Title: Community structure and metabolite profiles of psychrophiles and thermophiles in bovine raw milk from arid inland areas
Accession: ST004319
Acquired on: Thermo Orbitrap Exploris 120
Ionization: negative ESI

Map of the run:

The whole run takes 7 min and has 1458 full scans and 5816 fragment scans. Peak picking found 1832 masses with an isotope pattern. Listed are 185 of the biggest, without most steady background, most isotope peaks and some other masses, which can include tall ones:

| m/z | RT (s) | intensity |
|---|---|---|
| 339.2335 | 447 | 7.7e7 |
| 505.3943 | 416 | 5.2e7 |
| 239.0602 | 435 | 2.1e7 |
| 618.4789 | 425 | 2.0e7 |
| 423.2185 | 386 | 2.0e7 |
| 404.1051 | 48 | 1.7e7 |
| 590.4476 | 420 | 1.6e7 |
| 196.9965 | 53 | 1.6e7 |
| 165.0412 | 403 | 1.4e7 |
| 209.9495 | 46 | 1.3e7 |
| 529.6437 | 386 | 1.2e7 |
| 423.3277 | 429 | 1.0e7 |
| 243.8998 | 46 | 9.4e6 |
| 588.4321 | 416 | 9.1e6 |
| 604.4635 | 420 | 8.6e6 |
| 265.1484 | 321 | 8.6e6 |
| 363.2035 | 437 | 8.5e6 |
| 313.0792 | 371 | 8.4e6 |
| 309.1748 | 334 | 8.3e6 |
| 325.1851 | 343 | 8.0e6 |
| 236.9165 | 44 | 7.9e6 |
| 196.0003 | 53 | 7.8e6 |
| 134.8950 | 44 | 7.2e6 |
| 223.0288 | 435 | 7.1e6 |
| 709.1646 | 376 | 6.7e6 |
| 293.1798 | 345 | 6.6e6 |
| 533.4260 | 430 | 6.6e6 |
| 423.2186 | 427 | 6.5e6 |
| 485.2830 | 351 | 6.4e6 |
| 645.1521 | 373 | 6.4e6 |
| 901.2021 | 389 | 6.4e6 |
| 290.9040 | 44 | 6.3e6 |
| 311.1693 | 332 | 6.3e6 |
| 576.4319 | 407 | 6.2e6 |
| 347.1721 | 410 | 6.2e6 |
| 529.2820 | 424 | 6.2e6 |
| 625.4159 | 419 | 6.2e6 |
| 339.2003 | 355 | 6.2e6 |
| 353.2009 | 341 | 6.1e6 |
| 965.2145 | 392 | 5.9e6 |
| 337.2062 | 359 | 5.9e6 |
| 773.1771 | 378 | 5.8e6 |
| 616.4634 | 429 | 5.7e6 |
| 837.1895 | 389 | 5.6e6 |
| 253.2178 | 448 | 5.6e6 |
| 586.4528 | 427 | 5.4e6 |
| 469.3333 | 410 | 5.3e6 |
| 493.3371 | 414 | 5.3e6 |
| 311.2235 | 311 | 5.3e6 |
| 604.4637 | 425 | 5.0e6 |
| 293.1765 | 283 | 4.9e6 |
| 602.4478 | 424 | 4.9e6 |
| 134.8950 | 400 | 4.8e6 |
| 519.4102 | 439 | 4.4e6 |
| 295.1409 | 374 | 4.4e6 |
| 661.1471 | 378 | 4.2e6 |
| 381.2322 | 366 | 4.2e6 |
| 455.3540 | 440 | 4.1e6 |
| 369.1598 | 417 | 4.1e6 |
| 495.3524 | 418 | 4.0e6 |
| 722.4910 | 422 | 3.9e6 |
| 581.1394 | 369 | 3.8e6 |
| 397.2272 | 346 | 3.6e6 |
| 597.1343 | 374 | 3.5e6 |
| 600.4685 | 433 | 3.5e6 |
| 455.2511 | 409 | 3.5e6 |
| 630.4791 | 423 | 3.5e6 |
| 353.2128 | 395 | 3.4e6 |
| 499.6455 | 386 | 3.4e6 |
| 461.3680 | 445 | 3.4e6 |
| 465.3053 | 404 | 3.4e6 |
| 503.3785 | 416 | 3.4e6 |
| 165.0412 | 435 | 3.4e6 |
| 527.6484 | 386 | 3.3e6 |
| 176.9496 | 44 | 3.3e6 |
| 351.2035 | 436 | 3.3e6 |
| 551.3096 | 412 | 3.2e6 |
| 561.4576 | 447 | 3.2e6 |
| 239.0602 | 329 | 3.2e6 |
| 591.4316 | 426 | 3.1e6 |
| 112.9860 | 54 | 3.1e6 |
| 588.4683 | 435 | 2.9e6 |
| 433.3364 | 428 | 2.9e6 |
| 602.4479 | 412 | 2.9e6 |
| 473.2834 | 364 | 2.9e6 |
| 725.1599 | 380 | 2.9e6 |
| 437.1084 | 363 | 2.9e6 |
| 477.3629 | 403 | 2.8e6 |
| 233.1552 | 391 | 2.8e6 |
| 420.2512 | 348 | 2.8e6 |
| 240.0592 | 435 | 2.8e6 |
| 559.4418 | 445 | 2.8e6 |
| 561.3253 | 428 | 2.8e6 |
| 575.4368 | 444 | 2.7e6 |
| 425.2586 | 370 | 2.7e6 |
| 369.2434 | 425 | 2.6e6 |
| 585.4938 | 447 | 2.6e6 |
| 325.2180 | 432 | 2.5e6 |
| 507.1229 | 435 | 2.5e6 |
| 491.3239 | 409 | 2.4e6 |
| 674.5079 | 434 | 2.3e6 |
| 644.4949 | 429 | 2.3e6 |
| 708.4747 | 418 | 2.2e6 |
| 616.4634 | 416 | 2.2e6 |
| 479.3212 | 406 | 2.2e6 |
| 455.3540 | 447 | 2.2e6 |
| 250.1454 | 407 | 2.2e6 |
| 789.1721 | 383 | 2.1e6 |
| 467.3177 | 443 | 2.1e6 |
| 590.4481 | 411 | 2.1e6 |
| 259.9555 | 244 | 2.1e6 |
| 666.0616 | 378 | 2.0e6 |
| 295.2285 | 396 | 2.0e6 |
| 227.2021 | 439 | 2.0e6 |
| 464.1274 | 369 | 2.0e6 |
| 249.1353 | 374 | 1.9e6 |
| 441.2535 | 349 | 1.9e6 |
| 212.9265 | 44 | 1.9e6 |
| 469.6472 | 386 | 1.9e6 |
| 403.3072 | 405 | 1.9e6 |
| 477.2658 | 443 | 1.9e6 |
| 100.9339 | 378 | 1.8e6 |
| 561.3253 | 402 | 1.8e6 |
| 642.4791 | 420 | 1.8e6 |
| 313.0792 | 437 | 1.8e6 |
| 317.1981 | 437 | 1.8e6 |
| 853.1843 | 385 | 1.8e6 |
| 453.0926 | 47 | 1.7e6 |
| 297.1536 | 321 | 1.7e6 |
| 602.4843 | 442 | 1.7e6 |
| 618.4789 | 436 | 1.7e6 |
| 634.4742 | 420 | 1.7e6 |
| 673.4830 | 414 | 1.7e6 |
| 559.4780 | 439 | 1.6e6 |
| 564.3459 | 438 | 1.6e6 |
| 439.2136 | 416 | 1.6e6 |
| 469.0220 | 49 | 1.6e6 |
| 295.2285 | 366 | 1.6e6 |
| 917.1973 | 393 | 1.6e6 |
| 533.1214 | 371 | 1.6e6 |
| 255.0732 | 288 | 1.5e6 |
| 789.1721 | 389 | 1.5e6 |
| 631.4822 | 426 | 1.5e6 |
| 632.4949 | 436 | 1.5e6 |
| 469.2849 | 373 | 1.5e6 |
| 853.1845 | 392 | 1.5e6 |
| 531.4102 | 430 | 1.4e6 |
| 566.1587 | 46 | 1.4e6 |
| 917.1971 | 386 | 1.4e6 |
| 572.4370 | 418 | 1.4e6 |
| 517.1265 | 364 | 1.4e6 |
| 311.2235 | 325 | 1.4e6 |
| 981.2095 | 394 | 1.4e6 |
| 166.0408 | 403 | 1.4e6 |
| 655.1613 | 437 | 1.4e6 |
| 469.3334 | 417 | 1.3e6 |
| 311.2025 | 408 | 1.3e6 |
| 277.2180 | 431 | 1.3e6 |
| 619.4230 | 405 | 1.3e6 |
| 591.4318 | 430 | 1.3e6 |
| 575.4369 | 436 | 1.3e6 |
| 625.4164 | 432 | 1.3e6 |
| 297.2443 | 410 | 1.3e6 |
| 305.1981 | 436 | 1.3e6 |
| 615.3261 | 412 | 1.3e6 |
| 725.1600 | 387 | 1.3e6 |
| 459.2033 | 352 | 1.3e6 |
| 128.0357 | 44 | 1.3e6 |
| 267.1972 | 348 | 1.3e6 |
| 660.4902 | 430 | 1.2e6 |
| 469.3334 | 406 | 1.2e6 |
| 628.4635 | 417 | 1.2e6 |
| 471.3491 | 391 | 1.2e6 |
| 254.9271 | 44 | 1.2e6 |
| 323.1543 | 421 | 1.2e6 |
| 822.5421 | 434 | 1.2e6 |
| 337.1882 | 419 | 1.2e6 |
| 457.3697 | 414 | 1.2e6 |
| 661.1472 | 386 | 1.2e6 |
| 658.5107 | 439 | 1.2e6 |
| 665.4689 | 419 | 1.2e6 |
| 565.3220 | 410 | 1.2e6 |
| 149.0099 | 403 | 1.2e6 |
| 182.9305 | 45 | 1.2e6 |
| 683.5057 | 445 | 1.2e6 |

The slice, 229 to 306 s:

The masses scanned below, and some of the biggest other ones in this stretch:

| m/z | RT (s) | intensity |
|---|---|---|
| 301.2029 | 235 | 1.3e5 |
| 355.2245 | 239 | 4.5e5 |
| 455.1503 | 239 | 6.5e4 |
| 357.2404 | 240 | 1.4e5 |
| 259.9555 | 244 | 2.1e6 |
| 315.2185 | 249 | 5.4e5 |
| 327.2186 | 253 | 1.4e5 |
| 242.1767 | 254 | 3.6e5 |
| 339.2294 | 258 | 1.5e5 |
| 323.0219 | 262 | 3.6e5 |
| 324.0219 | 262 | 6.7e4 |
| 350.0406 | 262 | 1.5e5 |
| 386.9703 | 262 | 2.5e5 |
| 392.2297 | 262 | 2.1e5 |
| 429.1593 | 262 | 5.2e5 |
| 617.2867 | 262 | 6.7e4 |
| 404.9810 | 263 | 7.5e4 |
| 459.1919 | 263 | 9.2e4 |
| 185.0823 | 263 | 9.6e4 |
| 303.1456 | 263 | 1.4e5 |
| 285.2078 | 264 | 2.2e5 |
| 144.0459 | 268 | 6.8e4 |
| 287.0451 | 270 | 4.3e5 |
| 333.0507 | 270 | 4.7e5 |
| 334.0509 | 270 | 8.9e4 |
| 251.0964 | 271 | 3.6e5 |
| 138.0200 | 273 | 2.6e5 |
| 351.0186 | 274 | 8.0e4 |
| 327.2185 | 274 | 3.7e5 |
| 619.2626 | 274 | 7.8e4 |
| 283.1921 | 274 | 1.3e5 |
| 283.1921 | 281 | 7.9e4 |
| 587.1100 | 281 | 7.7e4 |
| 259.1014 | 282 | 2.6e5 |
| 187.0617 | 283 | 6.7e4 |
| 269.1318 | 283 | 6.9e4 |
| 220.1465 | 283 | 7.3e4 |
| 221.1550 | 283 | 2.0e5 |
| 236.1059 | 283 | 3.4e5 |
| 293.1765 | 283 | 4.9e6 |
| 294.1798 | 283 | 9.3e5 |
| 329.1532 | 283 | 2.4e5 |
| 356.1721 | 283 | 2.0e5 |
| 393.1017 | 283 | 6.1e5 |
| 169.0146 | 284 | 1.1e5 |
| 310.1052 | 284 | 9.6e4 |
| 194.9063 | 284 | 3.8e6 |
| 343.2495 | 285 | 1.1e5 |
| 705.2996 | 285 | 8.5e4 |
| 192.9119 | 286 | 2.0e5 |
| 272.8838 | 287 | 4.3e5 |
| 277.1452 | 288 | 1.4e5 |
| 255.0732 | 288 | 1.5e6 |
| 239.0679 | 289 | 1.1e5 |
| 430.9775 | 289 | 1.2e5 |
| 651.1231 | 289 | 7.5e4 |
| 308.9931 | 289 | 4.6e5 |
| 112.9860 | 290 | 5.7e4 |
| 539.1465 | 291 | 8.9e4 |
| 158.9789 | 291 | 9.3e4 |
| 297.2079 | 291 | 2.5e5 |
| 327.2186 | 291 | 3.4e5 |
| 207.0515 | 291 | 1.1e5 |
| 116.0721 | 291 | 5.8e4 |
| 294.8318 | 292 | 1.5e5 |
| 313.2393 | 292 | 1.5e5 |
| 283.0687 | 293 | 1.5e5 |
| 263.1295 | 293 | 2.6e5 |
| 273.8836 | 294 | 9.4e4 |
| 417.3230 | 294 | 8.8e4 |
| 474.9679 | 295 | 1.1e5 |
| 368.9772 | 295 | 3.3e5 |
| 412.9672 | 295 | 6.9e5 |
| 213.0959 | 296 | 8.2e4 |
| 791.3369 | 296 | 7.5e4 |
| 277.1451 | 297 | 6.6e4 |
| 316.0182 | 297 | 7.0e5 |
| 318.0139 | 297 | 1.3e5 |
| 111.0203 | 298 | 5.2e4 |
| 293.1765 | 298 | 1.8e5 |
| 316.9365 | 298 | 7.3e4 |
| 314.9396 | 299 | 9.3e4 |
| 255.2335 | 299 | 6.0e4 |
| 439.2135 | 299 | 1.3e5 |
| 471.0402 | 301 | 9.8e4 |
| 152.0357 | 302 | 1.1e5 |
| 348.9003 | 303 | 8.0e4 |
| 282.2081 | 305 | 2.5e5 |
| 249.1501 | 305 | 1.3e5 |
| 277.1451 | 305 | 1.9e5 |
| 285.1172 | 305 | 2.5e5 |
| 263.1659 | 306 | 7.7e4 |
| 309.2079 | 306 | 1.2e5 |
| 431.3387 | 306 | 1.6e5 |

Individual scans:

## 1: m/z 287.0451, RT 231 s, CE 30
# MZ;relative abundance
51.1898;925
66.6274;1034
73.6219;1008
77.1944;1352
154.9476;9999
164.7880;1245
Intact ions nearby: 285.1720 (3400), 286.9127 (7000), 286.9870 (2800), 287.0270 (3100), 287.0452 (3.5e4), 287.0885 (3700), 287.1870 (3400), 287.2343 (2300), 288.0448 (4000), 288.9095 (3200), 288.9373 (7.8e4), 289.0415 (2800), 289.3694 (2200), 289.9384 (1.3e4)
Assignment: Reads as inorganic or metal-containing ion. This scan alone may not settle the call.

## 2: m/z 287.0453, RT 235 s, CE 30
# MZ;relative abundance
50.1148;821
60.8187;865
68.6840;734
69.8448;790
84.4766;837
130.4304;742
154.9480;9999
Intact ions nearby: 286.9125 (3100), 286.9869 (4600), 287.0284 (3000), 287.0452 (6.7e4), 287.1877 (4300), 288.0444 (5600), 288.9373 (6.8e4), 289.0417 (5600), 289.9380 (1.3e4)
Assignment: Reads as inorganic or metal-containing ion. This scan alone may not settle the call.

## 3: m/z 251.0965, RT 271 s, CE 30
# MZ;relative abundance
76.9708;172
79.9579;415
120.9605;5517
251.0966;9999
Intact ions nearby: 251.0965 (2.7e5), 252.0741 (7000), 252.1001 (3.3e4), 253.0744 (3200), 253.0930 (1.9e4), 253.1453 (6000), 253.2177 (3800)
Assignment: Ion C10H19O5S-, likely [M-H]- of C10H20O5S; structure open. Class: Organic sulfonic acids and derivatives.
Chance of each structure for C10H20O5S [M-H]-:
2-octoxy-2-oxoethanesulfonic acid, CCCCCCCCOC(=O)CS(=O)(=O)O 0.47
2-(6-methylheptoxy)-2-oxoethanesulfonic acid, CC(C)CCCCCOC(=O)CS(=O)(=O)O 0.06
CCCCC(CC)COC(=O)CS(=O)(=O)O (in silico) 0.05
something else 0.42
Assigned peaks:
m/z 120.9605 C2HO4S-
m/z 251.0966 C10H19O5S- (precursor)

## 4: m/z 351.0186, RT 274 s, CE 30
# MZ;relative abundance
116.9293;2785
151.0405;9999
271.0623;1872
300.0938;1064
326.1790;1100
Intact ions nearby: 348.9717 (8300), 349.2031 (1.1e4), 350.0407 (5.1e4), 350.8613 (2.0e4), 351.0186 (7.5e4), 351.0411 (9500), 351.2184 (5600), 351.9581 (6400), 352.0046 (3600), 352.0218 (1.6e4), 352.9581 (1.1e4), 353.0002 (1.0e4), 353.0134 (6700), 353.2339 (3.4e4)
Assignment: Tentative composition C15H11O8S-.
Assigned peaks:
m/z 151.0405 C8H7O3-
m/z 271.0623 C15H11O5- (SO3 lost)

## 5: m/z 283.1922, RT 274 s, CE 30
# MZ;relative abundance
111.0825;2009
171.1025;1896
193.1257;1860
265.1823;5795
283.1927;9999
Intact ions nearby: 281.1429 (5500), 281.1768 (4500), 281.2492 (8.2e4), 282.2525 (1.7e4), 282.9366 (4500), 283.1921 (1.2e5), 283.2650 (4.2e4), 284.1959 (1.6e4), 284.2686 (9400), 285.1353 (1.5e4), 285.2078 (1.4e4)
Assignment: The ion is C16H27O4-.
Assigned peaks:
m/z 111.0825 C7H11O-
m/z 171.1025 C9H15O3-
m/z 265.1823 C16H25O3- (H2O lost)
m/z 283.1927 C16H27O4- (precursor)

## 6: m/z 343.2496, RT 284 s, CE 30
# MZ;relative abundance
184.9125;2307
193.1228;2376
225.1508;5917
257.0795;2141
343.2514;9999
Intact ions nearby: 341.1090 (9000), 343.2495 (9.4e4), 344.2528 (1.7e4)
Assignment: The ion is C19H35O5-.

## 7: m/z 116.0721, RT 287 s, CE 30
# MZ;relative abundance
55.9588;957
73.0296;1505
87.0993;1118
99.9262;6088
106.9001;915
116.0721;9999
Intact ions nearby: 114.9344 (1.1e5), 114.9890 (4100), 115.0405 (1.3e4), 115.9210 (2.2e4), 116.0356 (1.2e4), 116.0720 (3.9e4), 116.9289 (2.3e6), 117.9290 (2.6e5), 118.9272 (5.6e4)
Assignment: Ion C5H10NO2-, likely [M-H]- of C5H11NO2; structure open.

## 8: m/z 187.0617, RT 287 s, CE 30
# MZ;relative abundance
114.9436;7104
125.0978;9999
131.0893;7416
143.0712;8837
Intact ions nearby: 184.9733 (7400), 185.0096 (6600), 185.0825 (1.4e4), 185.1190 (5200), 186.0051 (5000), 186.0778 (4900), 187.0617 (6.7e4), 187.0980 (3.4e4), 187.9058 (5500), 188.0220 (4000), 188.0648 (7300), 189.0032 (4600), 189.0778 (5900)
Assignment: Ion C8H11O5-, likely [M-H]- of C8H12O5; structure open. Some main peaks are unassigned, so the spectrum may be mixed.

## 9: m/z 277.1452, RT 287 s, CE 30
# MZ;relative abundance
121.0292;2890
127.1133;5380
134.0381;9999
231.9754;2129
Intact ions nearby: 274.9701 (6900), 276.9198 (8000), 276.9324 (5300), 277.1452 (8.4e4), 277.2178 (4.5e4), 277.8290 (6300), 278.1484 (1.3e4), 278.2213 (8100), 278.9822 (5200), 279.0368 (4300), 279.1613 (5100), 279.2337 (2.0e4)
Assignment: Ion C16H21O4-, likely [M-H]- of C16H22O4; structure open.
Assigned peaks:
m/z 121.0292 C7H5O2-
m/z 127.1133 C8H15O-
m/z 134.0381 C8H6O2-•

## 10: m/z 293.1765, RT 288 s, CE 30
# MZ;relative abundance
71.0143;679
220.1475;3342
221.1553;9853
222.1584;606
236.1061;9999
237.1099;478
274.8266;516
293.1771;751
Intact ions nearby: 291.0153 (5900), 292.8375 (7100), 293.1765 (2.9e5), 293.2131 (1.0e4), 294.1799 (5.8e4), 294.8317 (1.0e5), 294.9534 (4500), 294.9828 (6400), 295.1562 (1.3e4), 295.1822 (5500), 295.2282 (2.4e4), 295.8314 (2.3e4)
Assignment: [M-H]- of C17H26O4; a weak lead is CC(C)(C)C1=CC(O)(CCC(=O)O)C=C(C(C)(C)C)C1=O or something close to it. Class: Prenol lipids.
Chance of each structure for C17H26O4 [M-H]-:
CC(C)(C)C1=CC(O)(CCC(=O)O)C=C(C(C)(C)C)C1=O 0.34
2-(3,5-ditert-butyl-4-hydroxyphenoxy)propanoic acid, CC(Oc1cc(C(C)(C)C)c(O)c(C(C)(C)C)c1)C(=O)O 0.10
something else 0.56
Assigned peaks:
m/z 71.0143 C3H3O2-
m/z 220.1475 C14H20O2-•
m/z 221.1553 C14H21O2- (C3H4O2 lost)
m/z 236.1061 C13H16O4-•
m/z 293.1771 C17H25O4- (precursor)

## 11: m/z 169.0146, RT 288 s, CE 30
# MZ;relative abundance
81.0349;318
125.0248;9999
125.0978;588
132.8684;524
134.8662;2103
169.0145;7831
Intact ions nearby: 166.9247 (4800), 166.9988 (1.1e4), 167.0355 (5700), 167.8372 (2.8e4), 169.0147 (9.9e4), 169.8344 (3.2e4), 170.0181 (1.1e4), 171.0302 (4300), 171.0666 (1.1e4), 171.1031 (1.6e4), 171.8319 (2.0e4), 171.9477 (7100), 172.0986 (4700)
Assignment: Tentatively Gallic acid, O=C(O)c1cc(O)c(O)c(O)c1 (C7H6O5, [M-H]-).
Chance of each structure for C7H6O5 [M-H]-:
Gallic acid, O=C(O)c1cc(O)c(O)c(O)c1 0.51
Phloroglucinol carboxylic acid, O=C(O)c1c(O)cc(O)cc1O 0.08
something else 0.41
Assigned peaks:
m/z 125.0248 C6H5O3- (CO2 lost)
m/z 169.0145 C7H5O5- (precursor)

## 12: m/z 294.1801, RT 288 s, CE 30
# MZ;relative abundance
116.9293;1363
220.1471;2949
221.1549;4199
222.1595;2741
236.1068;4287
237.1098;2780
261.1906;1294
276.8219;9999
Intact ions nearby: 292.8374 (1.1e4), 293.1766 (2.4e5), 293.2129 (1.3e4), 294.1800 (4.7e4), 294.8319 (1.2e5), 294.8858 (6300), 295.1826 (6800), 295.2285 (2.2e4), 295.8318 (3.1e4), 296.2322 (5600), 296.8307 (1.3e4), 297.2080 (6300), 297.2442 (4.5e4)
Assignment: The ion is C17H25O4-. What was isolated is the M+1 isotope of that ion. The spectrum may be mixed.

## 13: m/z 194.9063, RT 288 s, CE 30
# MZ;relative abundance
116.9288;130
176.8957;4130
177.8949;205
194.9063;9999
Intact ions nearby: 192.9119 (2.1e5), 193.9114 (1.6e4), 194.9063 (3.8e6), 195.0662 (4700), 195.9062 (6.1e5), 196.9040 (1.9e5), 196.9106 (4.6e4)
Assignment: Reads as inorganic or metal-containing ion.

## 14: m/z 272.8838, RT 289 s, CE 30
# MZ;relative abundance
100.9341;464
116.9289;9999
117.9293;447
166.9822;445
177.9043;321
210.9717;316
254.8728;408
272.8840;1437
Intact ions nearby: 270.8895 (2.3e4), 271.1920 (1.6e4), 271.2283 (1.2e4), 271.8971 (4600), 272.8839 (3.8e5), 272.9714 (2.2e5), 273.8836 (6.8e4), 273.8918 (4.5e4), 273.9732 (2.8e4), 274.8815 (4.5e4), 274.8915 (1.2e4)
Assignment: Reads as inorganic or metal-containing ion.

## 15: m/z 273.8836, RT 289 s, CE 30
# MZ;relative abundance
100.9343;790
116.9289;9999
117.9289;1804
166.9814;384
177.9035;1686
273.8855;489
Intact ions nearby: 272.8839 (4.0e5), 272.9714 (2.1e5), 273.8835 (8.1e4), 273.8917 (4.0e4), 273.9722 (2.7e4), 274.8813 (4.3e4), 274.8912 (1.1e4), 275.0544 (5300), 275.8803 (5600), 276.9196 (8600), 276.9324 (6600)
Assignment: Reads as inorganic or metal-containing ion.

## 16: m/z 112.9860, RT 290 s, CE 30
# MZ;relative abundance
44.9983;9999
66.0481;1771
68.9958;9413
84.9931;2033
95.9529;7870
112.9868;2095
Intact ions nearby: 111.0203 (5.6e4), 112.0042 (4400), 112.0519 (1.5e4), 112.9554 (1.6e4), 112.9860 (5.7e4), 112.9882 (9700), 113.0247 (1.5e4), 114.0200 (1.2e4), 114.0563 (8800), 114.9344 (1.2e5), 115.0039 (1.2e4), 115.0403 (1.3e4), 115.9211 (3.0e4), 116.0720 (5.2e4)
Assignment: The ion is C2F3O2-.

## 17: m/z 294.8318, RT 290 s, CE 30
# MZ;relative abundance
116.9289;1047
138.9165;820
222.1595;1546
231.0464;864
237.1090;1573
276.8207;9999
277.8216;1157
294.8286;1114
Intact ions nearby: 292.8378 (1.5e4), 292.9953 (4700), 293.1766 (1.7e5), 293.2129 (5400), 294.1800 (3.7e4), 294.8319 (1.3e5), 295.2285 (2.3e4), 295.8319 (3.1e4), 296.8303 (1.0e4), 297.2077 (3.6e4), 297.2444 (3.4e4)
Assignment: Reads as inorganic or metal-containing ion.

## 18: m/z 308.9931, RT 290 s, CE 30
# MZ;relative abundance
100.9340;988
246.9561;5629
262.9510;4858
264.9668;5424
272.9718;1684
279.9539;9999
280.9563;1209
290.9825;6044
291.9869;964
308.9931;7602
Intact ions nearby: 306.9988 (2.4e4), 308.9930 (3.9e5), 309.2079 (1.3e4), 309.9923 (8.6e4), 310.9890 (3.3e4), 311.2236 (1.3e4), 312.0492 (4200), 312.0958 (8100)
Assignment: Reads as inorganic or metal-containing ion.

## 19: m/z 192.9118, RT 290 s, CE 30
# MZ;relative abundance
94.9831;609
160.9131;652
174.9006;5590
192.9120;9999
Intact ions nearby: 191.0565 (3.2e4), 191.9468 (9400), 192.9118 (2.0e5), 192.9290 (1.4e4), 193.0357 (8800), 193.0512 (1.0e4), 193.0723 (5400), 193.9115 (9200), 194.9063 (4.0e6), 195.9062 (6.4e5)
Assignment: Reads as inorganic or metal-containing ion. This scan alone may not settle the call.

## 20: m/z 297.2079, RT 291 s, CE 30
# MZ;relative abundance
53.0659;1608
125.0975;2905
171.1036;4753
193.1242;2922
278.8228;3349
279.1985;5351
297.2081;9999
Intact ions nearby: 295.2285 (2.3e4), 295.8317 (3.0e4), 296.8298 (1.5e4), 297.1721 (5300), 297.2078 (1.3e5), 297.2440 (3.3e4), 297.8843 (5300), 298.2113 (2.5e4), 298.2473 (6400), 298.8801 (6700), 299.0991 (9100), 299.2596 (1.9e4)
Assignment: Ion C17H29O4-, likely [M-H]- of C17H30O4; structure open.
Assigned peaks:
m/z 125.0975 C8H13O-
m/z 171.1036 C9H15O3-
m/z 193.1242 C12H17O2-
m/z 279.1985 C17H27O3- (H2O lost)
m/z 297.2081 C17H29O4- (precursor)

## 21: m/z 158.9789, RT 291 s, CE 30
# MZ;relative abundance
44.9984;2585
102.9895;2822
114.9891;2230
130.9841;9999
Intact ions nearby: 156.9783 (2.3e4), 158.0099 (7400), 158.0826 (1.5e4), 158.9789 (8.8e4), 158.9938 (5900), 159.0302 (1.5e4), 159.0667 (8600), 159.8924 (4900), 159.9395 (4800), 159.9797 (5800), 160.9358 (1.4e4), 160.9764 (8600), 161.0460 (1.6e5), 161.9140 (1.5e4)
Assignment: Likely magnesium adduct ion: MgC3H3O6-.

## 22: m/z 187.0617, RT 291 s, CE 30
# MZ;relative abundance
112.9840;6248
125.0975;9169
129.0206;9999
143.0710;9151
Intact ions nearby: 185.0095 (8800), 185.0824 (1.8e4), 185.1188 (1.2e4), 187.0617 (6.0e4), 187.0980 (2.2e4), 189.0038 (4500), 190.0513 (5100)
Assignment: Tentative composition C8H11O5-.
Assigned peaks:
m/z 129.0206 C5H5O4- (C3H6O lost)
m/z 143.0710 C7H11O3- (CO2 lost)

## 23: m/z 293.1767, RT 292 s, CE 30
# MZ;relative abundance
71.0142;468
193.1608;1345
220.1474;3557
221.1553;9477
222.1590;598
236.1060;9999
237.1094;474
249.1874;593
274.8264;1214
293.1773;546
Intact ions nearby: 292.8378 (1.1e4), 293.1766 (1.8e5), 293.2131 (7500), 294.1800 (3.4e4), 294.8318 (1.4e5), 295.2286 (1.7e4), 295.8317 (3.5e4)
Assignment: [M-H]- of C17H26O4; a weak lead is CC(C)(C)C1=CC(O)(CCC(=O)O)C=C(C(C)(C)C)C1=O or something close to it.
Chance of each structure for C17H26O4 [M-H]-:
CC(C)(C)C1=CC(O)(CCC(=O)O)C=C(C(C)(C)C)C1=O 0.34
2-(3,5-ditert-butyl-4-hydroxyphenoxy)propanoic acid, CC(Oc1cc(C(C)(C)C)c(O)c(C(C)(C)C)c1)C(=O)O 0.10
something else 0.56
Assigned peaks:
m/z 71.0142 C3H3O2-
m/z 193.1608 C13H21O-
m/z 220.1474 C14H20O2-•
m/z 221.1553 C14H21O2- (C3H4O2 lost)
m/z 236.1060 C13H16O4-•
m/z 249.1874 C16H25O2- (CO2 lost)
m/z 293.1773 C17H25O4- (precursor)

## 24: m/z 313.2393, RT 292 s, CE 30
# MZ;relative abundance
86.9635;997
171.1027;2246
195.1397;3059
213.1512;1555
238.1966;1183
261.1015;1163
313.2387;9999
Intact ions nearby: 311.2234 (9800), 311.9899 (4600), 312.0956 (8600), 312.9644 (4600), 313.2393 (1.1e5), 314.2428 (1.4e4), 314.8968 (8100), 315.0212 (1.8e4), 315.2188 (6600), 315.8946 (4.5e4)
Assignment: The ion is C18H33O4-.
Assigned peaks:
m/z 171.1027 C9H15O3-
m/z 195.1397 C12H19O2-
m/z 313.2387 C18H33O4- (precursor)

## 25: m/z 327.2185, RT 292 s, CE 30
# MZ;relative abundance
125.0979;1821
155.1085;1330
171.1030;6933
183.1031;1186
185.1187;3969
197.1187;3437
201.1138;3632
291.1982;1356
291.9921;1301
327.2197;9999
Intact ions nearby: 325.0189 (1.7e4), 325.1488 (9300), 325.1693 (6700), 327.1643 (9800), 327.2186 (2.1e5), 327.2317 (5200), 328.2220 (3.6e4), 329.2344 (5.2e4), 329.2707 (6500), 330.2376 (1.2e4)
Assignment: Ion C18H31O5-, likely [M-H]- of C18H32O5; structure open.
Assigned peaks:
m/z 125.0979 C8H13O-
m/z 155.1085 C9H15O2-
m/z 171.1030 C9H15O3-
m/z 183.1031 C10H15O3-
m/z 185.1187 C10H17O3-
m/z 197.1187 C11H17O3-
m/z 201.1138 C10H17O4-
m/z 291.1982 C18H27O3- (2 H2O lost)
m/z 327.2197 C18H31O5- (precursor)

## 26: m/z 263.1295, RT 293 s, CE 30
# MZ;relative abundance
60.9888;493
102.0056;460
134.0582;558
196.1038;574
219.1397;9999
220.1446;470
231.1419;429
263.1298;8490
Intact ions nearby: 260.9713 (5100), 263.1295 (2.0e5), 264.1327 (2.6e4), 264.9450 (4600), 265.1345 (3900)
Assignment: The ion is C15H19O4-.
Chance of each structure for C15H20O4 [M-H]-:
Gamma-CEHC, Cc1c(O)cc2c(c1C)OC(C)(CCC(=O)O)CC2 0.27
something else 0.73
Assigned peaks:
m/z 219.1397 C14H19O2- (CO2 lost)
m/z 263.1298 C15H19O4- (precursor)

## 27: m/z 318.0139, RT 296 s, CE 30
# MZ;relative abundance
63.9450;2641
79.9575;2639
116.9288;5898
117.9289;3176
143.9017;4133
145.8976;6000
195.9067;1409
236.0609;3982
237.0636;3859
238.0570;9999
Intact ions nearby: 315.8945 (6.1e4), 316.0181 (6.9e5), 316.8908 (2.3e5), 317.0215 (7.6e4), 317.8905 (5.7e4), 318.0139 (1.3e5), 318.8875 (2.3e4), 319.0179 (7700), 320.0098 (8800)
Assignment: Reads as inorganic or metal-containing ion.

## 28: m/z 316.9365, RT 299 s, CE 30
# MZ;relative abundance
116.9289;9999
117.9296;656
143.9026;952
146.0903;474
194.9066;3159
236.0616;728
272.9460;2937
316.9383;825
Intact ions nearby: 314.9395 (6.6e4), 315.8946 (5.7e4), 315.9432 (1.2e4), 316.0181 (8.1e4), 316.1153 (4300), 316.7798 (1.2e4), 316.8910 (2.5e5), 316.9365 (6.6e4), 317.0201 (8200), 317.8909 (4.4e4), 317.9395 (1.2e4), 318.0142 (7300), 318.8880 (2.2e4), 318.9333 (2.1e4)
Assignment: Reads as inorganic or metal-containing ion. The spectrum may be mixed.

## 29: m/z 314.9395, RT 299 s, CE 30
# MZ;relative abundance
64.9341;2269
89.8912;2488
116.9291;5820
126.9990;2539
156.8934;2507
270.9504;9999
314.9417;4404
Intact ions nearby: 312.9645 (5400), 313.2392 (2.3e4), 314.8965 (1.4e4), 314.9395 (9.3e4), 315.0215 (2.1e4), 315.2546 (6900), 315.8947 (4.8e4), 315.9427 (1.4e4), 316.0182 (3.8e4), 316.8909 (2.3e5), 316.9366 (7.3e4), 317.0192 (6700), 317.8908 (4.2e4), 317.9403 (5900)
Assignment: Tentative composition C13H6Cl3O3-. This scan alone may not settle the call. Some main peaks are unassigned, so the spectrum may be mixed.

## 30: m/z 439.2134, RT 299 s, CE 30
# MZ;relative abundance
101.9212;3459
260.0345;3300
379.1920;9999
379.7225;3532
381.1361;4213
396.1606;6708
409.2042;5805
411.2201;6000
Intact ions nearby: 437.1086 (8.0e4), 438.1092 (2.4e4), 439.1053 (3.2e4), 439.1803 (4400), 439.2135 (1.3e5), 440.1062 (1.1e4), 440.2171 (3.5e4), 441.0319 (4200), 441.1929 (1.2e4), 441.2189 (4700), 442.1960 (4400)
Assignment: Tentative composition C26H31O6-.
Assigned peaks:
m/z 260.0345 C13H8O6-•
m/z 379.1920 C24H27O4- (C2H4O2 lost)
m/z 381.1361 C22H21O6- (C4H10 lost)
m/z 396.1606 C23H24O6-•
m/z 409.2042 C25H29O5- (CH2O lost)
m/z 411.2201 C25H31O5- (CO lost)

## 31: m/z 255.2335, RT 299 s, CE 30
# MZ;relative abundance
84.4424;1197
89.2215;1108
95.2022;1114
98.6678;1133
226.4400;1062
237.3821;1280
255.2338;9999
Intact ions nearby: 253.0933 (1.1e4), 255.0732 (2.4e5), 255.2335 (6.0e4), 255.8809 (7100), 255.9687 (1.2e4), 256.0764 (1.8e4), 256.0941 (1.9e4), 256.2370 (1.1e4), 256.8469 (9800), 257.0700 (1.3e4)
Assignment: The ion is C16H31O2-. This scan alone may not settle the call. The spectrum may be mixed.

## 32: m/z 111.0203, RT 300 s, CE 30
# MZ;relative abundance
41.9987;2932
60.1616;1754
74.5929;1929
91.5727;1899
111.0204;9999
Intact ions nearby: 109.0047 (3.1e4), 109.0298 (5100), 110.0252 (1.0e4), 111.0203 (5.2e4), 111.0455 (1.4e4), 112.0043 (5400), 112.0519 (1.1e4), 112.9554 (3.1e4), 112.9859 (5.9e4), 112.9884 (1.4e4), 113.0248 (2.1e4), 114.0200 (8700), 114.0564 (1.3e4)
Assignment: The ion is C4H3N2O2-. This scan alone may not settle the call.

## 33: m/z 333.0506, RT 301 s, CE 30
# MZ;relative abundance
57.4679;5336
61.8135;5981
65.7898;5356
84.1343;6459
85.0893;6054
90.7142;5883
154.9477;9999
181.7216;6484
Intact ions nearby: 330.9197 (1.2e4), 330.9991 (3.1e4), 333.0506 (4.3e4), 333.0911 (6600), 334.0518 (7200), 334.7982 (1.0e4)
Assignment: Reads as inorganic or metal-containing ion. This scan alone may not settle the call.

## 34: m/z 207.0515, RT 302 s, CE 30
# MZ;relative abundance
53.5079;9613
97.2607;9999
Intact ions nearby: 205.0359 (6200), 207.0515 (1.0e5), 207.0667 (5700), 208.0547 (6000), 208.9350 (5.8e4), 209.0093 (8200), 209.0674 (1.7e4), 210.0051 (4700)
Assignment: The ion is C7H11O7-. This scan alone may not settle the call. Some main peaks are unassigned, so the spectrum may be mixed.

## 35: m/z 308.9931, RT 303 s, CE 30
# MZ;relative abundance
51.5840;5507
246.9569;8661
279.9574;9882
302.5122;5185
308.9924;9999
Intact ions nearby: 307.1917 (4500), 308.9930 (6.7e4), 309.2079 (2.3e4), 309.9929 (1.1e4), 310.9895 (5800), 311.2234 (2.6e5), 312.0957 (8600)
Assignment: Reads as inorganic or metal-containing ion. This scan alone may not settle the call.

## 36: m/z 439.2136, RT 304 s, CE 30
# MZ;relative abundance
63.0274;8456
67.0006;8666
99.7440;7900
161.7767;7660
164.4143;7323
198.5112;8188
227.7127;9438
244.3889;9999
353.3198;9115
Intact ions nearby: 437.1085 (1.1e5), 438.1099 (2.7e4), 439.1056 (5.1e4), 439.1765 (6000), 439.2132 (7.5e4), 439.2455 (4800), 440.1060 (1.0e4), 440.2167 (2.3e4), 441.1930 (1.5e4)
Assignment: The ion is C26H31O6-. This scan alone may not settle the call. Some main peaks are unassigned, so the spectrum may be mixed.

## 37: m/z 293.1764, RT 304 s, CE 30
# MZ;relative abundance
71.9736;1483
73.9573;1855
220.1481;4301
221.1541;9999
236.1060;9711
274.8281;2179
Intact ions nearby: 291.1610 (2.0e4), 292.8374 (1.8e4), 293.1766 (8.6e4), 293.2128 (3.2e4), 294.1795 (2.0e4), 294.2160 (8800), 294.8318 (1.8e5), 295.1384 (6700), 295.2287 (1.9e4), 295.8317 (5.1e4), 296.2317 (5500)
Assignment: The ion is C17H25O4-. This scan alone may not settle the call.

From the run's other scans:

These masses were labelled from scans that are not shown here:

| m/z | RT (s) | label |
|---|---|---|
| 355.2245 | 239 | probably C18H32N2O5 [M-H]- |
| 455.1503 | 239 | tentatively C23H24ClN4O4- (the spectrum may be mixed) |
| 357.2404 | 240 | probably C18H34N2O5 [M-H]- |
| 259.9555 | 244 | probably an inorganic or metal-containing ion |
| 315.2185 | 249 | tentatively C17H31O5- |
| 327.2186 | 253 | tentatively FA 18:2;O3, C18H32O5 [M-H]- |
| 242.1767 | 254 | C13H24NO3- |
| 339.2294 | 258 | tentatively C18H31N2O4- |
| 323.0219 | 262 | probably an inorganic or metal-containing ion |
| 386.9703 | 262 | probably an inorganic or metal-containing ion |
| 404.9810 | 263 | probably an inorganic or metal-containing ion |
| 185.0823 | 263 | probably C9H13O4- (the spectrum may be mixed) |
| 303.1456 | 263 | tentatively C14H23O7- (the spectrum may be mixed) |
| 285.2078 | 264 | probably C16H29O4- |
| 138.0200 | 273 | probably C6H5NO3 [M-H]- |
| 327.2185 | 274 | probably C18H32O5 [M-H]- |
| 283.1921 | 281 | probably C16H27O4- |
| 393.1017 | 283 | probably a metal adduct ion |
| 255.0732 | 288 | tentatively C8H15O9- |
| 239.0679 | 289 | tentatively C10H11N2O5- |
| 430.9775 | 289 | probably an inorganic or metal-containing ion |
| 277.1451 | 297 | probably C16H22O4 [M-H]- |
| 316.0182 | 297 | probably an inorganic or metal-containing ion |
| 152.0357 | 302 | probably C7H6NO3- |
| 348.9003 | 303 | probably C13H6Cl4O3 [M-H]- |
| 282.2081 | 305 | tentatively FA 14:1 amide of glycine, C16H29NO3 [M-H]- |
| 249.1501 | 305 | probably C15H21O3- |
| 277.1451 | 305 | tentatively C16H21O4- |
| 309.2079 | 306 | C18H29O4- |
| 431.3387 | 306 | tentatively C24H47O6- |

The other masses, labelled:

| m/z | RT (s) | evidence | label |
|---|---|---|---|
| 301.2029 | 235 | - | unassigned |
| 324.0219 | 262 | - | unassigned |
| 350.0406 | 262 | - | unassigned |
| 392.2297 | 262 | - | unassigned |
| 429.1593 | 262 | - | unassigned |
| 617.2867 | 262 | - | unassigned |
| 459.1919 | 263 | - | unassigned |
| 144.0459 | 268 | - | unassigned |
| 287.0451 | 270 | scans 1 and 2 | probably an inorganic or metal-containing ion |
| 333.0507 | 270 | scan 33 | probably an inorganic or metal-containing ion |
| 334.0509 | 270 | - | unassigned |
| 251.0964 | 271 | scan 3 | probably C10H20O5S [M-H]- |
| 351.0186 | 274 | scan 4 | tentatively C15H11O8S- |
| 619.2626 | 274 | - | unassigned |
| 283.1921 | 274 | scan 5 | C16H27O4- |
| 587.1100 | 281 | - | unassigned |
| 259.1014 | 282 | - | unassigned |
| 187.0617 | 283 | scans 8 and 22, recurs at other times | probably C8H12O5 [M-H]- (the spectrum may be mixed) (perhaps background, or a peak's tail) |
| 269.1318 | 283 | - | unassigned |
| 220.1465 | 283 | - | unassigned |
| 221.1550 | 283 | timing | probably an in-source fragment of the molecule that gives 293.1765 (tentatively CC(C)(C)C1=CC(O)(CCC(=O)O)C=C(C(C)(C)C)C1=O or an isomer), usually a lab contaminant |
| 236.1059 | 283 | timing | probably an in-source fragment of the molecule that gives 293.1765 (tentatively CC(C)(C)C1=CC(O)(CCC(=O)O)C=C(C(C)(C)C)C1=O or an isomer), usually a lab contaminant |
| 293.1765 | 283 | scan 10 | tentatively CC(C)(C)C1=CC(O)(CCC(=O)O)C=C(C(C)(C)C)C1=O or an isomer, C17H26O4 [M-H]-, usually a lab contaminant |
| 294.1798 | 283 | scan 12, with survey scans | probably an isotope peak of 293.1765 |
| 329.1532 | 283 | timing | probably [M+Cl]- of the molecule that gives 293.1765 (tentatively CC(C)(C)C1=CC(O)(CCC(=O)O)C=C(C(C)(C)C)C1=O or an isomer), usually a lab contaminant |
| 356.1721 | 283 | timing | probably [M+NO3]- of the molecule that gives 293.1765 (tentatively CC(C)(C)C1=CC(O)(CCC(=O)O)C=C(C(C)(C)C)C1=O or an isomer), usually a lab contaminant |
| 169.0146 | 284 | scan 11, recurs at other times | tentatively Gallic acid, C7H6O5 [M-H]- (perhaps background, or a peak's tail) |
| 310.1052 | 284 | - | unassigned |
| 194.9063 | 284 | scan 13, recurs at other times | probably an inorganic or metal-containing ion (perhaps background, or a peak's tail) |
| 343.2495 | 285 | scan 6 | probably C19H35O5- |
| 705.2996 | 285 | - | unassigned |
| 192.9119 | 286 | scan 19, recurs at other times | probably an inorganic or metal-containing ion (perhaps background, or a peak's tail) |
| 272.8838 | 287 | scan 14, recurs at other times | probably an inorganic or metal-containing ion (perhaps background, or a peak's tail) |
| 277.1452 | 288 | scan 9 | probably C16H22O4 [M-H]- |
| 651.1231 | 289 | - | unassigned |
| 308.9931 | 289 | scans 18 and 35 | probably an inorganic or metal-containing ion |
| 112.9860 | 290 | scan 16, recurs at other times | probably C2F3O2- (perhaps background, or a peak's tail) |
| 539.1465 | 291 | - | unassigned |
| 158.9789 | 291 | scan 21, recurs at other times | probably a magnesium adduct ion (perhaps background, or a peak's tail) |
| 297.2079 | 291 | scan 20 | probably C17H30O4 [M-H]- |
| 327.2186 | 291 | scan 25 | probably C18H32O5 [M-H]- |
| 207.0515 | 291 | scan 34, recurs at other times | probably C7H11O7- (the spectrum may be mixed) (perhaps background, or a peak's tail) |
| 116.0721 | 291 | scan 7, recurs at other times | probably C5H11NO2 [M-H]- (perhaps background, or a peak's tail) |
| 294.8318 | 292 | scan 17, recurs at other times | probably an inorganic or metal-containing ion (perhaps background, or a peak's tail) |
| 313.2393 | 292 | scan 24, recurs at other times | C18H33O4- (perhaps background, or a peak's tail) |
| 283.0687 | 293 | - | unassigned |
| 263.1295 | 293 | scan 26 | C15H19O4- |
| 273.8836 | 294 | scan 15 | probably an inorganic or metal-containing ion |
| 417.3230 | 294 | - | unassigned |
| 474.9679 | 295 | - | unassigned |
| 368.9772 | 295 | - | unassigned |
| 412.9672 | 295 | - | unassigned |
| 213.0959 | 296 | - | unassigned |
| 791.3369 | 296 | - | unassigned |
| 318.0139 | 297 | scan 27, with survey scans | probably an isotope peak of 316.0182 |
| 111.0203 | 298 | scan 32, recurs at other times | probably C4H3N2O2- (perhaps background, or a peak's tail) |
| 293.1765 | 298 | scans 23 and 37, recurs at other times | tentatively CC(C)(C)C1=CC(O)(CCC(=O)O)C=C(C(C)(C)C)C1=O or an isomer, C17H26O4 [M-H]-, usually a lab contaminant (perhaps background, or a peak's tail) |
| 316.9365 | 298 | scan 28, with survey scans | probably an isotope peak of 314.9396 |
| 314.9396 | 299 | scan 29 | tentatively C13H6Cl3O3- (the spectrum may be mixed) |
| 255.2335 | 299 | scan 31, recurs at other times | probably C16H31O2- (the spectrum may be mixed) (perhaps background, or a peak's tail) |
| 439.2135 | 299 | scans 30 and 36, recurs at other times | tentatively C26H31O6- (perhaps background, or a peak's tail) |
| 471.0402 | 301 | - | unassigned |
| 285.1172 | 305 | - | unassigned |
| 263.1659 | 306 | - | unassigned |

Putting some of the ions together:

- At 283 s, 5 masses probably come from one molecule, tentatively CC(C)(C)C1=CC(O)(CCC(=O)O)C=C(C(C)(C)C)C1=O or an isomer (C17H26O4), usually a lab contaminant: 293.1765 [M-H]-, 329.1532 [M+Cl]-, 356.1721 [M+NO3]-, 221.1550 fragment and 236.1059 fragment.